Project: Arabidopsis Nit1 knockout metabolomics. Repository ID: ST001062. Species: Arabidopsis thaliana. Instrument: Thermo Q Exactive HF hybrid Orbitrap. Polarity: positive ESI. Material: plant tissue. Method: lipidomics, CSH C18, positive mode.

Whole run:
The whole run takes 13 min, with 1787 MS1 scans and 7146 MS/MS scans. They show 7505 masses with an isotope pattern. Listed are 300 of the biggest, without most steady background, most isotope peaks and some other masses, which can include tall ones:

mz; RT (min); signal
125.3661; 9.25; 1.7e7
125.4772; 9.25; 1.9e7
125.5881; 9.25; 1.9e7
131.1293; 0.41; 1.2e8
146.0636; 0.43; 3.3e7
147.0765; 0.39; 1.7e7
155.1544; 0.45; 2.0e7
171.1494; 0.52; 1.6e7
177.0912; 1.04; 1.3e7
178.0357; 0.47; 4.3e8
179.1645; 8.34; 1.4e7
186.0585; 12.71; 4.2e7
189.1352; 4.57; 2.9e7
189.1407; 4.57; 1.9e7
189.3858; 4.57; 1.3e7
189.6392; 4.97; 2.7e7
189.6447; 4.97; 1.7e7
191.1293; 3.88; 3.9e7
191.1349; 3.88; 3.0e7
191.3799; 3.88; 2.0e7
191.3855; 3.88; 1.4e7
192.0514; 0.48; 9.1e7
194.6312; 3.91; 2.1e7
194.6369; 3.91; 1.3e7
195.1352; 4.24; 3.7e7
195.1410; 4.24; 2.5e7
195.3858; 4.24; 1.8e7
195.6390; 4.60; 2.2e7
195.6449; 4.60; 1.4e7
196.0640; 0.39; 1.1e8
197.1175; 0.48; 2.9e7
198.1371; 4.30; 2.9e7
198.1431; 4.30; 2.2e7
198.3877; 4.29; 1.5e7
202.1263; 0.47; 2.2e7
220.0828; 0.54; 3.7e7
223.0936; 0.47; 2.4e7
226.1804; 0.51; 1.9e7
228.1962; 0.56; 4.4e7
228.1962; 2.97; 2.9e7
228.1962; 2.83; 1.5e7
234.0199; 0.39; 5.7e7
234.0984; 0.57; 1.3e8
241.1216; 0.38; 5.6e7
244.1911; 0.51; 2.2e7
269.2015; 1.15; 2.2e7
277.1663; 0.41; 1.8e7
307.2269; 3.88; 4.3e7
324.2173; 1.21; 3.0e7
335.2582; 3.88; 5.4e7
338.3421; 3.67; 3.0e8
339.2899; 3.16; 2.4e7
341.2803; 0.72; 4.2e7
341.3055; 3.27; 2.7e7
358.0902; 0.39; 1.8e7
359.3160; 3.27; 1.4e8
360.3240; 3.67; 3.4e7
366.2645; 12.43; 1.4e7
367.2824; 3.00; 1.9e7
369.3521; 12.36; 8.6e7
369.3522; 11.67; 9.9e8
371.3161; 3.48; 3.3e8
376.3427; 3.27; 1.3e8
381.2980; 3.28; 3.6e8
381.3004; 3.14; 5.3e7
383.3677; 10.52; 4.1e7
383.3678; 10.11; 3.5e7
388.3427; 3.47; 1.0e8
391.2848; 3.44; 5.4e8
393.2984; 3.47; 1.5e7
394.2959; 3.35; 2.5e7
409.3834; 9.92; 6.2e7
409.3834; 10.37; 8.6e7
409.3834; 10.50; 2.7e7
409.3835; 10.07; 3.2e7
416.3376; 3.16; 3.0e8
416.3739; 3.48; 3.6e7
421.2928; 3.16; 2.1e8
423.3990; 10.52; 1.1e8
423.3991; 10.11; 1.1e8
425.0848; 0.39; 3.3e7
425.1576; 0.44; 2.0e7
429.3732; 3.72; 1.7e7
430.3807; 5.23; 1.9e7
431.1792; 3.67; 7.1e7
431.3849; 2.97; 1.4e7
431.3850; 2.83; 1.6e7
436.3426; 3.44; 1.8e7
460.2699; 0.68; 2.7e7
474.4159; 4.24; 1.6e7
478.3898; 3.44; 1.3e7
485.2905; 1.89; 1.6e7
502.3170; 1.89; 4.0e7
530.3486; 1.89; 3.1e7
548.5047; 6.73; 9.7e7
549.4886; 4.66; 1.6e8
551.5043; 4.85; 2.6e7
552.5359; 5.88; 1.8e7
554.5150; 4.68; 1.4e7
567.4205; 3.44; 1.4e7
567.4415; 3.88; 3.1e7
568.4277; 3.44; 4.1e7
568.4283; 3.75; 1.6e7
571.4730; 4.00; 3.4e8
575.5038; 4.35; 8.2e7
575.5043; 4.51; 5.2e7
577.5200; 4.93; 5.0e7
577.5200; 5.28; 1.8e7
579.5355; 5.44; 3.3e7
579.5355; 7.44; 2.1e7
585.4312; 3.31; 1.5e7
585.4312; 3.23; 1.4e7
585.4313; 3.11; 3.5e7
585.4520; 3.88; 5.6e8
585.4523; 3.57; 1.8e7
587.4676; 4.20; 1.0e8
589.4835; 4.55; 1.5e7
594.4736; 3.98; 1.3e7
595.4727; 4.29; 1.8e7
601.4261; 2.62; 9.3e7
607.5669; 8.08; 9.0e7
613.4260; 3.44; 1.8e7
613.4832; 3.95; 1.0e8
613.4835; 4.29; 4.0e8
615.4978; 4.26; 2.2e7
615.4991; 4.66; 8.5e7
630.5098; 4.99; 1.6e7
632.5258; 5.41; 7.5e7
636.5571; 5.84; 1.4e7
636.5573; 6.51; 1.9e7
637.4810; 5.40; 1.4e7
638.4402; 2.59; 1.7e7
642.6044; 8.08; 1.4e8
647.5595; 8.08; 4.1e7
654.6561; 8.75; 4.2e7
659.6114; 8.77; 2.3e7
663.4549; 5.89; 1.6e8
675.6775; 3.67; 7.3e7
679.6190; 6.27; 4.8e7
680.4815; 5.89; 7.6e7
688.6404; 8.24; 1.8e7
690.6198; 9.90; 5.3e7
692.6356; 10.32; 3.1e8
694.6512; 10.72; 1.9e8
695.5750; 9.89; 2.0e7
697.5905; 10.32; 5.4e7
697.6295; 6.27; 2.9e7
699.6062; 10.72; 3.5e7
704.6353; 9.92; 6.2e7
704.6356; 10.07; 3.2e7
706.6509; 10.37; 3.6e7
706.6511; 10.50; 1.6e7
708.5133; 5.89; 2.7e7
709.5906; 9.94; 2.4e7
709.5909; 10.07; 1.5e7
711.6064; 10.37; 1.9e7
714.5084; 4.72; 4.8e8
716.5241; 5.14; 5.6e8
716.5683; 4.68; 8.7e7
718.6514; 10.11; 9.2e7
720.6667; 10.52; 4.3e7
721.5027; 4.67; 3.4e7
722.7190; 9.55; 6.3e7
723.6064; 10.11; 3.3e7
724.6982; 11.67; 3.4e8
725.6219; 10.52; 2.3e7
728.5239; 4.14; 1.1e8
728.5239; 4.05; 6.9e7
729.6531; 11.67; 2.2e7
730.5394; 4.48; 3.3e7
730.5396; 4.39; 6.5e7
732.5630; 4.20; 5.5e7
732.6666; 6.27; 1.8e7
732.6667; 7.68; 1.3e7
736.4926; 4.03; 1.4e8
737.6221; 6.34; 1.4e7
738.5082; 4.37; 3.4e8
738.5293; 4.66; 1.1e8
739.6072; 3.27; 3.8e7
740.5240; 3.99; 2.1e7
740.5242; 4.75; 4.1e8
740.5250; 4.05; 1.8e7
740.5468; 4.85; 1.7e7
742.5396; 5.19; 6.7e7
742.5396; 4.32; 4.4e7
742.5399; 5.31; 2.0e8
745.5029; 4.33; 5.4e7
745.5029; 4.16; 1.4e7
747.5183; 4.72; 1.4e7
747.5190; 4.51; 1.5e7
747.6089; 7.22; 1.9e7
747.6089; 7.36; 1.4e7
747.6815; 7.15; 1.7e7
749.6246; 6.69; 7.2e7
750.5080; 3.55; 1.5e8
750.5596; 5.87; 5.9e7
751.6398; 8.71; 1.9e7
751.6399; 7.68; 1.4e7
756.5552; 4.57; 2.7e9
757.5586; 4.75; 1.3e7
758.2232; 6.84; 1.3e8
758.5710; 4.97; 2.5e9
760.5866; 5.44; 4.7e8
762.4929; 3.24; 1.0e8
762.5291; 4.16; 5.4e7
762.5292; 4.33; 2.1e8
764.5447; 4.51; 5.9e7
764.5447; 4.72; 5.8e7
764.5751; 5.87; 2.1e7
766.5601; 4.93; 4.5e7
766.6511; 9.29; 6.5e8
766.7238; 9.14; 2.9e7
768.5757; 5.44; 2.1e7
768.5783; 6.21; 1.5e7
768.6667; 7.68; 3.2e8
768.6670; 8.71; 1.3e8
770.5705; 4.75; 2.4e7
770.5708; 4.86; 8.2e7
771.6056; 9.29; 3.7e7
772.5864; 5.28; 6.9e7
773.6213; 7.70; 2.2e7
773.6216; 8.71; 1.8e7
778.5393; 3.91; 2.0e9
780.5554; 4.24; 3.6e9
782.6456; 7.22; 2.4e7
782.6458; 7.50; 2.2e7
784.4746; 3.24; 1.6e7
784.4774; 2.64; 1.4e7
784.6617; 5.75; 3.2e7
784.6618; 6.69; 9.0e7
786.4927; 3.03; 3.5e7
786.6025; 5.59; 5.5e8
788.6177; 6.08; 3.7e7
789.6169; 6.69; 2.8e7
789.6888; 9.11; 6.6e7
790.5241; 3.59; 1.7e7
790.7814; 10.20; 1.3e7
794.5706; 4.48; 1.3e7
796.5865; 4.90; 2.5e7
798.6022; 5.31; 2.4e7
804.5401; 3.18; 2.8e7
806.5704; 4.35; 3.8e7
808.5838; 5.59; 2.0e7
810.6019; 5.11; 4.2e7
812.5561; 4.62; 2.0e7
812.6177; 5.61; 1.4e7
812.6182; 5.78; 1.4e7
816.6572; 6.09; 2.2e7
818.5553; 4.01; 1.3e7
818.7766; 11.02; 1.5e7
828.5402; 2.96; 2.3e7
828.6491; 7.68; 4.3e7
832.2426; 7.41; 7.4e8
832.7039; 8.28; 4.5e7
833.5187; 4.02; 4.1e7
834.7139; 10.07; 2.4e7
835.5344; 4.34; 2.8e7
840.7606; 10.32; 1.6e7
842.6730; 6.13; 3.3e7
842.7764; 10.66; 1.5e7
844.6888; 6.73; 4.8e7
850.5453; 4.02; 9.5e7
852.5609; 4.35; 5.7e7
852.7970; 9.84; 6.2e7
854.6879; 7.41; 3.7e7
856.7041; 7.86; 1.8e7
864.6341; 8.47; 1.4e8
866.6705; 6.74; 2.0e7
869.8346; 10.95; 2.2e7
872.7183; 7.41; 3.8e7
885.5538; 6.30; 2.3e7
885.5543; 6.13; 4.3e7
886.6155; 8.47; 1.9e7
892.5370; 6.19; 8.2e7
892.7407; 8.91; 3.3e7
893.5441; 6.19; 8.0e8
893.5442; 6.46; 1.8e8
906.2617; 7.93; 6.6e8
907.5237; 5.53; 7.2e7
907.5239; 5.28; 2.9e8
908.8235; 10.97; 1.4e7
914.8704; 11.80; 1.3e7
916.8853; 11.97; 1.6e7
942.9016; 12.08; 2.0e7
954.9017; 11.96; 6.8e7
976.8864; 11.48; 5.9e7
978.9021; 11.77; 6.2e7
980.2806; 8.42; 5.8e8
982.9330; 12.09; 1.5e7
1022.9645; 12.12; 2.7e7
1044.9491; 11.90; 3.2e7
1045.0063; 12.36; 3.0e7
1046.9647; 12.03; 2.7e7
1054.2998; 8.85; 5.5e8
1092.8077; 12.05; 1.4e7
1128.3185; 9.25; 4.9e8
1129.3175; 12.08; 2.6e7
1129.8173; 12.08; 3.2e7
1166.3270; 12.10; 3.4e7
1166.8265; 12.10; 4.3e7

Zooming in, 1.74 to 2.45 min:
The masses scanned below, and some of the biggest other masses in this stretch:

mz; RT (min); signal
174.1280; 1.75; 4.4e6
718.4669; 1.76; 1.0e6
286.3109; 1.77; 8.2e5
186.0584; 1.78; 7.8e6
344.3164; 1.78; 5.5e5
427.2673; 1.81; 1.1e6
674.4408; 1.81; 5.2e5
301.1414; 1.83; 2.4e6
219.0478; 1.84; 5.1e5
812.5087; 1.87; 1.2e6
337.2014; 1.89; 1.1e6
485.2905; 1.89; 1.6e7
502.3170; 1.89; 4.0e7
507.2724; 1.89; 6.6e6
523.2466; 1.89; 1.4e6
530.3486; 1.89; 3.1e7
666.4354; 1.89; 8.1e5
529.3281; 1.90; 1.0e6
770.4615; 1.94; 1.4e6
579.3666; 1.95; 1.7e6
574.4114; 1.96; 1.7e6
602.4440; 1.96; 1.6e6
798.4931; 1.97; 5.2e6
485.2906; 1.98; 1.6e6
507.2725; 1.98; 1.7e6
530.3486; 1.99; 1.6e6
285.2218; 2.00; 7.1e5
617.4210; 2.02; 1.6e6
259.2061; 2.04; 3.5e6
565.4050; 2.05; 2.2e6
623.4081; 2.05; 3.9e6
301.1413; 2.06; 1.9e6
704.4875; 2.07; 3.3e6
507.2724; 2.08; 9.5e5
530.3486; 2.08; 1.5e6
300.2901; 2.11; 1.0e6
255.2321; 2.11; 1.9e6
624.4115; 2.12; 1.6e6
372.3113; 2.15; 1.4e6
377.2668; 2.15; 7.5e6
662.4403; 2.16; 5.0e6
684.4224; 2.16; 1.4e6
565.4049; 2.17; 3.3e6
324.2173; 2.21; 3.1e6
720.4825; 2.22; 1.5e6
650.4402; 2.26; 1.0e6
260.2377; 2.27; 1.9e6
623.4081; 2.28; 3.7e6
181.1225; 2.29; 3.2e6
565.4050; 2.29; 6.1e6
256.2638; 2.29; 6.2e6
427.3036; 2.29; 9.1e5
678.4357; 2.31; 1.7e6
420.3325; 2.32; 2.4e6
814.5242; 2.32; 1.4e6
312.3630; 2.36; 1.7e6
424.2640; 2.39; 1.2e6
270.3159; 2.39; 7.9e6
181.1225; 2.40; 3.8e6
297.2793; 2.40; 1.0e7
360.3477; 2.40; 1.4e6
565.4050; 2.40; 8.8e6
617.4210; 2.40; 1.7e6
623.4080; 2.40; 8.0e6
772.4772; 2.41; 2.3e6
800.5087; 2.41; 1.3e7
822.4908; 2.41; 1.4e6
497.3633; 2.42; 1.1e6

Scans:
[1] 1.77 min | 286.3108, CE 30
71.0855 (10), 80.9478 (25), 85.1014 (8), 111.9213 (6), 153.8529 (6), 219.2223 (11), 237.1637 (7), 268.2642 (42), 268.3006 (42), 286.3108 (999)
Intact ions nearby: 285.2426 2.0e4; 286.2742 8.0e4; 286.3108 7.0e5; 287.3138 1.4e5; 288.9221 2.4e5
Precursor loses H2O to 268.3006. Low-mass fragments fit 85.1014 C6H13+, 71.0855 C5H11+.

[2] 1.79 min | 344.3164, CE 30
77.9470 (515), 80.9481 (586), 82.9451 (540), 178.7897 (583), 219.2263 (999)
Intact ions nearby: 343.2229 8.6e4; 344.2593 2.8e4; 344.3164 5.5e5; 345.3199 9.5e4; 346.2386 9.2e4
Best ion formula, uncertain: C20H42NO3+.

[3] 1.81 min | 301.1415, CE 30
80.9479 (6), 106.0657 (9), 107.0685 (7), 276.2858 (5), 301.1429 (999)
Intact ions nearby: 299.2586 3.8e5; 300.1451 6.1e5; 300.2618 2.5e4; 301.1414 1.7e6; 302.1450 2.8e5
Composition C16H22NaO4+; not identified further. A better scan would help confirm this.

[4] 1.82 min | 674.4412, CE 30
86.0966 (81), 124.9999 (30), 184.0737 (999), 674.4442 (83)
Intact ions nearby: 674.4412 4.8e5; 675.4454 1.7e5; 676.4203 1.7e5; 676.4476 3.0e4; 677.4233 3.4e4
Best ion formula, uncertain: C35H65NO9P+. Confidence 0.90.
Peak assignments:
  86.0966: C5H12N+
  184.0737: C5H15NO4P+
  674.4442: C35H65NO9P+ (precursor)

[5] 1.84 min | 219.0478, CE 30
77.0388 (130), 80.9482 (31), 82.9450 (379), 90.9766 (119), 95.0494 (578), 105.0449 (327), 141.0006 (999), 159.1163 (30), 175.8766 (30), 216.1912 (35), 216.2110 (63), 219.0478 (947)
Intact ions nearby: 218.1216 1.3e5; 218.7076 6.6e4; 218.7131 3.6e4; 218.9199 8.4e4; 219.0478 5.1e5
[M+H]+ of C12H10O2S; best candidate, uncertain: Diphenylsulfone, O=S(=O)(c1ccccc1)c1ccccc1. This spectrum alone may not be enough to confirm it. Confidence 0.64.
Candidates for C12H10O2S [M+H]+, with the chance of each:
  Diphenylsulfone, O=S(=O)(c1ccccc1)c1ccccc1 (64%)
  something else (36%)
Peak assignments:
  77.0388: C6H5+
  95.0494: C6H7O+
  141.0006: C6H5O2S+ (C6H6 lost)
  219.0478: C12H11O2S+ (precursor)

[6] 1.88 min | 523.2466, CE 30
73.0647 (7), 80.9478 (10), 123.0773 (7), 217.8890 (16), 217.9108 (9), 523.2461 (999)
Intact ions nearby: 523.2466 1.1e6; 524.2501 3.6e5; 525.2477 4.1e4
Composition C29H40KO6+; not identified further. Another ion of the same compound would help confirm this.

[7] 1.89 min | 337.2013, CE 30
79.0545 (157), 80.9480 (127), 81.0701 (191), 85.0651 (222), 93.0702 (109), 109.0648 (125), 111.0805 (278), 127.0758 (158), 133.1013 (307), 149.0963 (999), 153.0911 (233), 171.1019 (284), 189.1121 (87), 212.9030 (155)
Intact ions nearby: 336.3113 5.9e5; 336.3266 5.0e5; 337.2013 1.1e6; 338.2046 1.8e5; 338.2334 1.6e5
C19H29O5+; most likely C19H28O5 as [M+H]+. No structure assigned. Confidence 0.90.
Peak assignments:
  79.0545: C6H7+
  81.0701: C6H9+
  85.0651: C5H9O+
  93.0702: C7H9+
  109.0648: C7H9O+
  111.0805: C7H11O+
  127.0758: C7H11O2+
  133.1013: C10H13+
  149.0963: C10H13O+
  153.0911: C9H13O2+
  171.1019: C9H15O3+
  189.1121: C9H17O4+

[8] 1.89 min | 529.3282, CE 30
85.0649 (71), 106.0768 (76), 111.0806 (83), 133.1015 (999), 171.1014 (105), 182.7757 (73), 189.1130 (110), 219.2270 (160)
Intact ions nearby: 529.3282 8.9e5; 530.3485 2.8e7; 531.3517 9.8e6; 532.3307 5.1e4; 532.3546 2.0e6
Low-mass fragments fit 171.1014 C9H15O3+, 133.1015 C10H13+, 111.0806 C7H11O+, 85.0649 C5H9O+.

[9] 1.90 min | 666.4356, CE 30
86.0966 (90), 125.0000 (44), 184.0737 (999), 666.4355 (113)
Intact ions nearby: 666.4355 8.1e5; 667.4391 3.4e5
Tentatively the lipid PC 25:1;O2 (C33H64NO10P, [M+H]+). Confidence 0.69.
Peak assignments:
  86.0966: C5H12N+
  125.0000: C2H6O4P+
  184.0737: C5H15NO4P+
  666.4355: C33H65NO10P+ (precursor)

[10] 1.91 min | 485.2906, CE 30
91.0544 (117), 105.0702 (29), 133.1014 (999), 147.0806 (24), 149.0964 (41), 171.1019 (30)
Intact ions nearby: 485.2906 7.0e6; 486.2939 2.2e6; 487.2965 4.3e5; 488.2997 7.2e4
Comes out with scan 6, and the two masses fit one molecule, C29H40O6, as [M+K]+ there and [M+H]+ here. Level 3: C29H40O6 | [M+H]+ | CCCc1ccc(C2OC(C(O)CO)C3OC(c4ccc(CCC)cc4)OC(CCC)C3O2)cc1 or isomer.
Peak assignments:
  91.0544: C7H7+
  105.0702: C8H9+
  133.1014: C10H13+
  147.0806: C10H11O+
  149.0964: C10H13O+

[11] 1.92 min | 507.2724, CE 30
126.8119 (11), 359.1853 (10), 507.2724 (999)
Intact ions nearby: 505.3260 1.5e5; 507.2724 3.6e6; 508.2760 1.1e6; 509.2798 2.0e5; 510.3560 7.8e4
Comes out with scan 10, and the two masses fit one molecule, C29H40O6, as [M+H]+ there and [M+Na]+ here. So this ion is probably C29H40NaO6+.

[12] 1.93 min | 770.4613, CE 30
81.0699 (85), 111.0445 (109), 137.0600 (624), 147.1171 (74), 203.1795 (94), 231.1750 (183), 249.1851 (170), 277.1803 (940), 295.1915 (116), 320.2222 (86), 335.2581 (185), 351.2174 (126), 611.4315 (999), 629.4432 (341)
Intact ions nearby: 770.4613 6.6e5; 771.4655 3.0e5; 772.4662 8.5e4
Precursor loses C2H8NO4P to 629.4432. Low-mass fragments fit 147.1171 C11H15+, 137.0600 C8H9O2+, 111.0445 C6H7O2+, 81.0699 C6H9+.

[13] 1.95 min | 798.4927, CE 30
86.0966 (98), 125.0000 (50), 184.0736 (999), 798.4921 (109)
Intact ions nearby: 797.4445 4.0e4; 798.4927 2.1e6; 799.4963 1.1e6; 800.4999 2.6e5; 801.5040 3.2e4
Best ion formula, uncertain: C42H73NO11P+. Confidence 0.70.
Peak assignments:
  86.0966: C5H12N+
  125.0000: C2H6O4P+
  184.0736: C5H15NO4P+
  798.4921: C42H73NO11P+ (precursor)

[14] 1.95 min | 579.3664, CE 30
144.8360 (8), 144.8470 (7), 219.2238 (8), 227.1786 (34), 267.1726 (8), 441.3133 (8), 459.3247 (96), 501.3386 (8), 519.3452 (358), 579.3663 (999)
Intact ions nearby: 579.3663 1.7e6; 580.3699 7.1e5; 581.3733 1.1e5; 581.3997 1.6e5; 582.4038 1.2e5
C34H52NaO6+; most likely C34H52O6 as [M+Na]+. No structure assigned. Confidence 0.99.
Candidates for C34H52O6 [M+Na]+, with the chance of each:
  CC(=O)OC1C=C2C(CCC(OC(C)=O)C2(C)C)C2(C=O)CCC3(C)C(C(C)CC=CC(C)(C)O)CCC3(C)C12 (22%)
  something else (78%)
Peak assignments:
  459.3247: C30H44NaO2+
  519.3452: C32H48NaO4+ (C2H4O2 lost)
  579.3663: C34H52NaO6+ (precursor)

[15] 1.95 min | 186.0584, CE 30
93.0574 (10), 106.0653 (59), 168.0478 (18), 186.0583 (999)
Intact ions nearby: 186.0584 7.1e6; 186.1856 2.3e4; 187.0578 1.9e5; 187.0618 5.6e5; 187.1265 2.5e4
Best ion formula, uncertain: C8H12NO2S+. This spectrum alone may not be enough to confirm it. Confidence 0.72.
Peak assignments:
  93.0574: C6H7N+•
  106.0653: C7H8N+ (CH4O2S lost)
  168.0478: C8H10NOS+ (H2O lost)
  186.0583: C8H12NO2S+ (precursor)

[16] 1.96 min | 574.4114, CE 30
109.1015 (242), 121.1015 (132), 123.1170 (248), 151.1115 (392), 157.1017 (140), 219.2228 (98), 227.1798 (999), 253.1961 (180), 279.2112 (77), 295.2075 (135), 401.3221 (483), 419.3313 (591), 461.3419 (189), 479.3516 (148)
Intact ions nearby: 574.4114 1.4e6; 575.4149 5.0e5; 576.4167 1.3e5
Elutes with scan 14, and the two masses fit one molecule, C34H52O6, as [M+Na]+ there and [M+NH4]+ here. The ion is then C34H56NO6+.
Peak assignments:
  109.1015: C8H13+
  123.1170: C9H15+
  151.1115: C10H15O+
  157.1017: C12H13+
  227.1798: C17H23+
  253.1961: C19H25+
  279.2112: C21H27+
  461.3419: C32H45O2+
  479.3516: C32H47O3+

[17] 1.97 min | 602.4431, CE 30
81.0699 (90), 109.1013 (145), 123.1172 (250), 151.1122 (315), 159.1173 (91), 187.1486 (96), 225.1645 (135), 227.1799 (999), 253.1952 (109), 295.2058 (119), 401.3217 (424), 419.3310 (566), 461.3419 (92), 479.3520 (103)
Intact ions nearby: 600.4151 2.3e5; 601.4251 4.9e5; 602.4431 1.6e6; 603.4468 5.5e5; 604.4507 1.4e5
Low-mass fragments fit 159.1173 C12H15+, 151.1122 C10H15O+, 123.1172 C9H15+, 109.1013 C8H13+, 81.0699 C6H9+.

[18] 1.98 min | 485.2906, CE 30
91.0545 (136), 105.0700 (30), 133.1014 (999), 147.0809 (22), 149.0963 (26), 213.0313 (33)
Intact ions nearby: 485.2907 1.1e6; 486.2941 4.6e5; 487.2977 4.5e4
[M+H]+ of C29H40O6, probably CCCc1ccc(C2OC(C(O)CO)C3OC(c4ccc(CCC)cc4)OC(CCC)C3O2)cc1. Confidence 0.87. Class: Benzene and substituted derivatives.
Candidates for C29H40O6 [M+H]+, with the chance of each:
  CCCc1ccc(C2OC(C(O)CO)C3OC(c4ccc(CCC)cc4)OC(CCC)C3O2)cc1 (87%)
  something else (13%)
Peak assignments:
  91.0545: C7H7+ benzyl/tropylium
  133.1014: C10H13+

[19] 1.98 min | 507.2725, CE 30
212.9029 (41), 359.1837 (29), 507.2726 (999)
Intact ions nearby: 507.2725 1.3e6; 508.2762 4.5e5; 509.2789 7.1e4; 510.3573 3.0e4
Elutes with scan 18, and the two masses fit one molecule, C29H40O6, as [M+H]+ there and [M+Na]+ here. That would make the ion C29H40NaO6+.

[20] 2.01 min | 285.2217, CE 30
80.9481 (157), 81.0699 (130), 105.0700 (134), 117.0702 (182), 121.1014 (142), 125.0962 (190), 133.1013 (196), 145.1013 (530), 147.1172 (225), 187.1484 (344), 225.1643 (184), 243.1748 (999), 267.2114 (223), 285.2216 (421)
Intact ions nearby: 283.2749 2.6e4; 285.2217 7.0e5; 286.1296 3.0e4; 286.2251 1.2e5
Composition C20H29O+; not identified further. Confidence 0.99.
Peak assignments:
  81.0699: C6H9+
  105.0700: C8H9+
  117.0702: C9H9+
  125.0962: C8H13O+
  133.1013: C10H13+
  145.1013: C11H13+
  147.1172: C11H15+
  187.1484: C14H19+ (C6H10O lost)
  225.1643: C17H21+ (C3H8O lost)
  243.1748: C17H23O+ (C3H6 lost)
  267.2114: C20H27+ (H2O lost)
  285.2216: C20H29O+ (precursor)

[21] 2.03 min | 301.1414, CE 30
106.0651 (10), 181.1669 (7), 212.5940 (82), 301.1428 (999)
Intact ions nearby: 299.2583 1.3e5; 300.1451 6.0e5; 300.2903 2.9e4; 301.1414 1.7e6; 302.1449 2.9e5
Composition C16H22NaO4+; not identified further. A better scan would help confirm this.

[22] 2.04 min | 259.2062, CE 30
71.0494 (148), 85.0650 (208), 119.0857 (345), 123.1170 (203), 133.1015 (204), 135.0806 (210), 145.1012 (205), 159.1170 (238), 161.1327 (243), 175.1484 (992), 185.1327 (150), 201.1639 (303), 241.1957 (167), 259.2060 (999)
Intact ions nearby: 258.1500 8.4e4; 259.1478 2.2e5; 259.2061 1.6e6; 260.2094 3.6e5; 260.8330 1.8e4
Composition C18H27O+; not identified further. Confidence 1.00.
Peak assignments:
  71.0494: C4H7O+
  85.0650: C5H9O+
  119.0857: C9H11+
  123.1170: C9H15+
  133.1015: C10H13+
  135.0806: C9H11O+
  145.1012: C11H13+
  159.1170: C12H15+
  161.1327: C12H17+ (C6H10O lost)
  175.1484: C13H19+ (C5H8O lost)
  185.1327: C14H17+ (C4H10O lost)
  201.1639: C15H21+ (C3H6O lost)
  241.1957: C18H25+ (H2O lost)
  259.2060: C18H27O+ (precursor)

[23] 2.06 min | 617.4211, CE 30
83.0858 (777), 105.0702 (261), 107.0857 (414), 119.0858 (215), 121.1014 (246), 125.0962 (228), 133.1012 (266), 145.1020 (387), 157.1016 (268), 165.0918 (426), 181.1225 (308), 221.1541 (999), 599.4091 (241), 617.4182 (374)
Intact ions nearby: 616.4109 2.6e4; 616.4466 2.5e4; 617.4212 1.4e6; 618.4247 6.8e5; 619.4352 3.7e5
C40H57O5+; most likely C40H56O5 as [M+H]+. No structure assigned. Confidence 0.87.
Peak assignments:
  83.0858: C6H11+
  105.0702: C8H9+
  107.0857: C8H11+
  119.0858: C9H11+
  125.0962: C8H13O+
  133.1012: C10H13+
  145.1020: C11H13+
  157.1016: C12H13+
  165.0918: C10H13O2+
  181.1225: C11H17O2+
  221.1541: C14H21O2+
  599.4091: C40H55O4+ (H2O lost)
  617.4182: C40H57O5+ (precursor)

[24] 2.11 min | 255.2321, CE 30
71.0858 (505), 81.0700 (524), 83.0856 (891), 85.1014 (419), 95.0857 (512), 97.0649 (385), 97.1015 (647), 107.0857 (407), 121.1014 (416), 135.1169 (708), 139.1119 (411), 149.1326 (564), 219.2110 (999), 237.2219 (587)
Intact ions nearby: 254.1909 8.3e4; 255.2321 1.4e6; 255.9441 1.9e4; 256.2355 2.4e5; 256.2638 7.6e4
Composition C16H31O2+; not identified further. Confidence 1.00. Class: Fatty Acyls.
Peak assignments:
  71.0858: C5H11+
  81.0700: C6H9+
  83.0856: C6H11+
  85.1014: C6H13+
  95.0857: C7H11+
  97.0649: C6H9O+
  97.1015: C7H13+
  107.0857: C8H11+
  135.1169: C10H15+
  139.1119: C9H15O+
  219.2110: C16H27+ (2 H2O lost)
  237.2219: C16H29O+ (H2O lost)

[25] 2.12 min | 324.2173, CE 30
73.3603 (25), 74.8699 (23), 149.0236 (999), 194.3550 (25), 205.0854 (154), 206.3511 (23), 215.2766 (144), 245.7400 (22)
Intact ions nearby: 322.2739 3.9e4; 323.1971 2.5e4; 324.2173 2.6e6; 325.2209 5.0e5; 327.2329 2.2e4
Composition C18H30NO4+; not identified further. Confidence 0.92. Class: Benzene and substituted derivatives.
Peak assignments:
  149.0236: C8H5O3+

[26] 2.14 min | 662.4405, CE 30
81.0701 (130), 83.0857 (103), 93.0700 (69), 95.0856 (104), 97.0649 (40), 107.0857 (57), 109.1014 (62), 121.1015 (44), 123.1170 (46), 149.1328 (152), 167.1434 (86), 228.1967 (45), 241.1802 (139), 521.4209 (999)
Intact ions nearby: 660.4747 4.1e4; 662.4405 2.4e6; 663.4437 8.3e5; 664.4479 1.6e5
Composition C34H65NO9P+; not identified further. Confidence 0.97.
Peak assignments:
  81.0701: C6H9+
  83.0857: C6H11+
  93.0700: C7H9+
  95.0856: C7H11+
  107.0857: C8H11+
  109.1014: C8H13+
  123.1170: C9H15+
  149.1328: C11H17+
  167.1434: C11H19O+
  228.1967: C13H26NO2+
  241.1802: C14H25O3+
  521.4209: C32H57O5+

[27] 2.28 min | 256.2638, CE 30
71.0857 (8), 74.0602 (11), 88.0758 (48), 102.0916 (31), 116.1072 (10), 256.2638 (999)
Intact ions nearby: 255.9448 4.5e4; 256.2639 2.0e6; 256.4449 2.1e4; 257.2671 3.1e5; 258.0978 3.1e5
C16H33NO, [M+H]+: Palmitamide or an isomer (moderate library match). CCCCCCCCCCCCCCCC(N)=O Lipid shorthand: FA 16:0 amide. Chain, branch and double-bond positions are not determined.
Peak assignments:
  71.0857: C5H11+
  74.0602: C3H8NO+
  88.0758: C4H10NO+
  102.0916: C5H12NO+
  116.1072: C6H14NO+
  256.2638: C16H34NO+ (precursor)

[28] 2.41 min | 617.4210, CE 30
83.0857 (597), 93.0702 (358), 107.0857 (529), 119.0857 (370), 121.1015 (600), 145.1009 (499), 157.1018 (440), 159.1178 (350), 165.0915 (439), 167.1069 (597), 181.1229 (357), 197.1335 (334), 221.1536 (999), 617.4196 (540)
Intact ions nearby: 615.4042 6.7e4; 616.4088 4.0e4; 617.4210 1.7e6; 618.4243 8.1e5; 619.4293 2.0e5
C40H57O5+; most likely C40H56O5 as [M+H]+. No structure assigned. Confidence 0.86.
Peak assignments:
  83.0857: C6H11+
  93.0702: C7H9+
  107.0857: C8H11+
  119.0857: C9H11+
  145.1009: C11H13+
  157.1018: C12H13+
  159.1178: C12H15+
  165.0915: C10H13O2+
  167.1069: C10H15O2+
  181.1229: C11H17O2+
  197.1335: C15H17+
  221.1536: C14H21O2+
  617.4196: C40H57O5+ (precursor)

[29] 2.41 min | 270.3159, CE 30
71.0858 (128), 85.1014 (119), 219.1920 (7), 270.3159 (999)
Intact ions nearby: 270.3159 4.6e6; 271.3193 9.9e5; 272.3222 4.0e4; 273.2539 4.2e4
Composition C18H40N+; not identified further. Confidence 1.00.
Peak assignments:
  71.0858: C5H11+
  85.1014: C6H13+
  270.3159: C18H40N+ (precursor)

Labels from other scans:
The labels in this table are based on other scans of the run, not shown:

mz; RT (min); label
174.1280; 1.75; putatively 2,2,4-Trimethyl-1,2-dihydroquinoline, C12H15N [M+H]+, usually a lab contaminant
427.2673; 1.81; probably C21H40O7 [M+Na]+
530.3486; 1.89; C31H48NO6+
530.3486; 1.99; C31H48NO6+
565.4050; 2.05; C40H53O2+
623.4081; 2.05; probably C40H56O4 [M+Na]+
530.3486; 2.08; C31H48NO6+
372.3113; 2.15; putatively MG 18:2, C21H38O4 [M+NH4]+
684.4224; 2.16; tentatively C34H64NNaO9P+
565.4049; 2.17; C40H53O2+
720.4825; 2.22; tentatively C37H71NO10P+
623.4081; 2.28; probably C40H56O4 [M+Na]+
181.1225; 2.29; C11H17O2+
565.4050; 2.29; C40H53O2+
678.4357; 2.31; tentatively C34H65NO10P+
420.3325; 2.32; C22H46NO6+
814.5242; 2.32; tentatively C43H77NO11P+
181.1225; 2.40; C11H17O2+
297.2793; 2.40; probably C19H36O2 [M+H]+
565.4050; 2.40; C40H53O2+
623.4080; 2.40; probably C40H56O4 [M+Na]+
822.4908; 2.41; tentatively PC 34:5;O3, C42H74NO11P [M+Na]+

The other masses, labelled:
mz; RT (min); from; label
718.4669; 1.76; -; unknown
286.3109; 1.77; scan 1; unknown
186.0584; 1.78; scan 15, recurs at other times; tentatively C8H12NO2S+ (perhaps background, or a peak's tail)
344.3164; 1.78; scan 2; tentatively C20H42NO3+
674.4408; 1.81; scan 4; tentatively C35H65NO9P+
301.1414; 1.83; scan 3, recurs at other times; probably C16H22NaO4+ (perhaps background, or a peak's tail)
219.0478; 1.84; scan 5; tentatively Diphenylsulfone, C12H10O2S [M+H]+, usually a lab contaminant
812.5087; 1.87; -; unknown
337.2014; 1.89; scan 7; probably C19H28O5 [M+H]+
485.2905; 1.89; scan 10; tentatively CCCc1ccc(C2OC(C(O)CO)C3OC(c4ccc(CCC)cc4)OC(CCC)C3O2)cc1 or an isomer, C29H40O6 [M+H]+
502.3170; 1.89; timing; probably [M+NH4]+ of the molecule that gives 485.2905 (C29H40O6)
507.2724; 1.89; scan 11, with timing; probably [M+Na]+ of the molecule that gives 485.2905 (C29H40O6)
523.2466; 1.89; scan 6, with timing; probably [M+K]+ of the molecule that gives 485.2905 (C29H40O6)
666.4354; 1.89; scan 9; tentatively PC 25:1;O2, C33H64NO10P [M+H]+
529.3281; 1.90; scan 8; unknown
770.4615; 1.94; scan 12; unknown
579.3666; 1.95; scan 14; probably C34H52O6 [M+Na]+
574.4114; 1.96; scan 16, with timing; probably [M+NH4]+ of the molecule that gives 579.3666 (C34H52O6)
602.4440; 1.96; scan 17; unknown
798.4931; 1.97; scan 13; tentatively C42H73NO11P+
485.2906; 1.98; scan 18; likely CCCc1ccc(C2OC(C(O)CO)C3OC(c4ccc(CCC)cc4)OC(CCC)C3O2)cc1, C29H40O6 [M+H]+
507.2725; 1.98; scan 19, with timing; probably [M+Na]+ of the molecule that gives 485.2906 (C29H40O6)
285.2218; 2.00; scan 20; C20H29O+
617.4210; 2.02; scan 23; probably C40H56O5 [M+H]+
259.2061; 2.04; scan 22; C18H27O+
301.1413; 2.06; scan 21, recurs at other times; probably C16H22NaO4+ (perhaps background, or a peak's tail)
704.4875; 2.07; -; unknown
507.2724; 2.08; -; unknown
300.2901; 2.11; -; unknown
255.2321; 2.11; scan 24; C16H31O2+
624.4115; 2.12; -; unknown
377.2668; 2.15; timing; probably [M+Na]+ of the molecule that gives 372.3113 (putatively MG 18:2)
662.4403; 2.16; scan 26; C34H65NO9P+
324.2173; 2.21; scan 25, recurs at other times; C18H30NO4+ (perhaps background, or a peak's tail)
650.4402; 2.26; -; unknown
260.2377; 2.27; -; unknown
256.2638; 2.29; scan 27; tentatively Palmitamide or an isomer, C16H33NO [M+H]+, usually a lab contaminant
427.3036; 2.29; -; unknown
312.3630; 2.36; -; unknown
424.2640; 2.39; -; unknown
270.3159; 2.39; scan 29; C18H40N+
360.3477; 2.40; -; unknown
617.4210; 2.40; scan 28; probably C40H56O5 [M+H]+
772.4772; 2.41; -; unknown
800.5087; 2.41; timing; probably [M+H]+ of the molecule that gives 822.4908 (tentatively PC 34:5;O3)
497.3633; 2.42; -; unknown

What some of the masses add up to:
- At 1.89 min, 4 masses probably come from one molecule, tentatively CCCc1ccc(C2OC(C(O)CO)C3OC(c4ccc(CCC)cc4)OC(CCC)C3O2)cc1 or an isomer (C29H40O6): 485.2905 [M+H]+, 507.2724 [M+Na]+, 502.3170 [M+NH4]+ and 523.2466 [M+K]+.
- At 1.95 min, 2 masses probably come from one molecule, C34H52O6: 579.3666 [M+Na]+ and 574.4114 [M+NH4]+.
- At 1.98 min, 2 masses probably come from one molecule, likely CCCc1ccc(C2OC(C(O)CO)C3OC(c4ccc(CCC)cc4)OC(CCC)C3O2)cc1 (C29H40O6): 485.2906 [M+H]+ and 507.2725 [M+Na]+.
- At 2.15 min, 2 masses probably come from one molecule, putatively MG 18:2 (C21H38O4): 372.3113 [M+NH4]+ and 377.2668 [M+Na]+.
- At 2.41 min, 2 masses probably come from one molecule, tentatively PC 34:5;O3 (C42H74NO11P): 822.4908 [M+Na]+ and 800.5087 [M+H]+.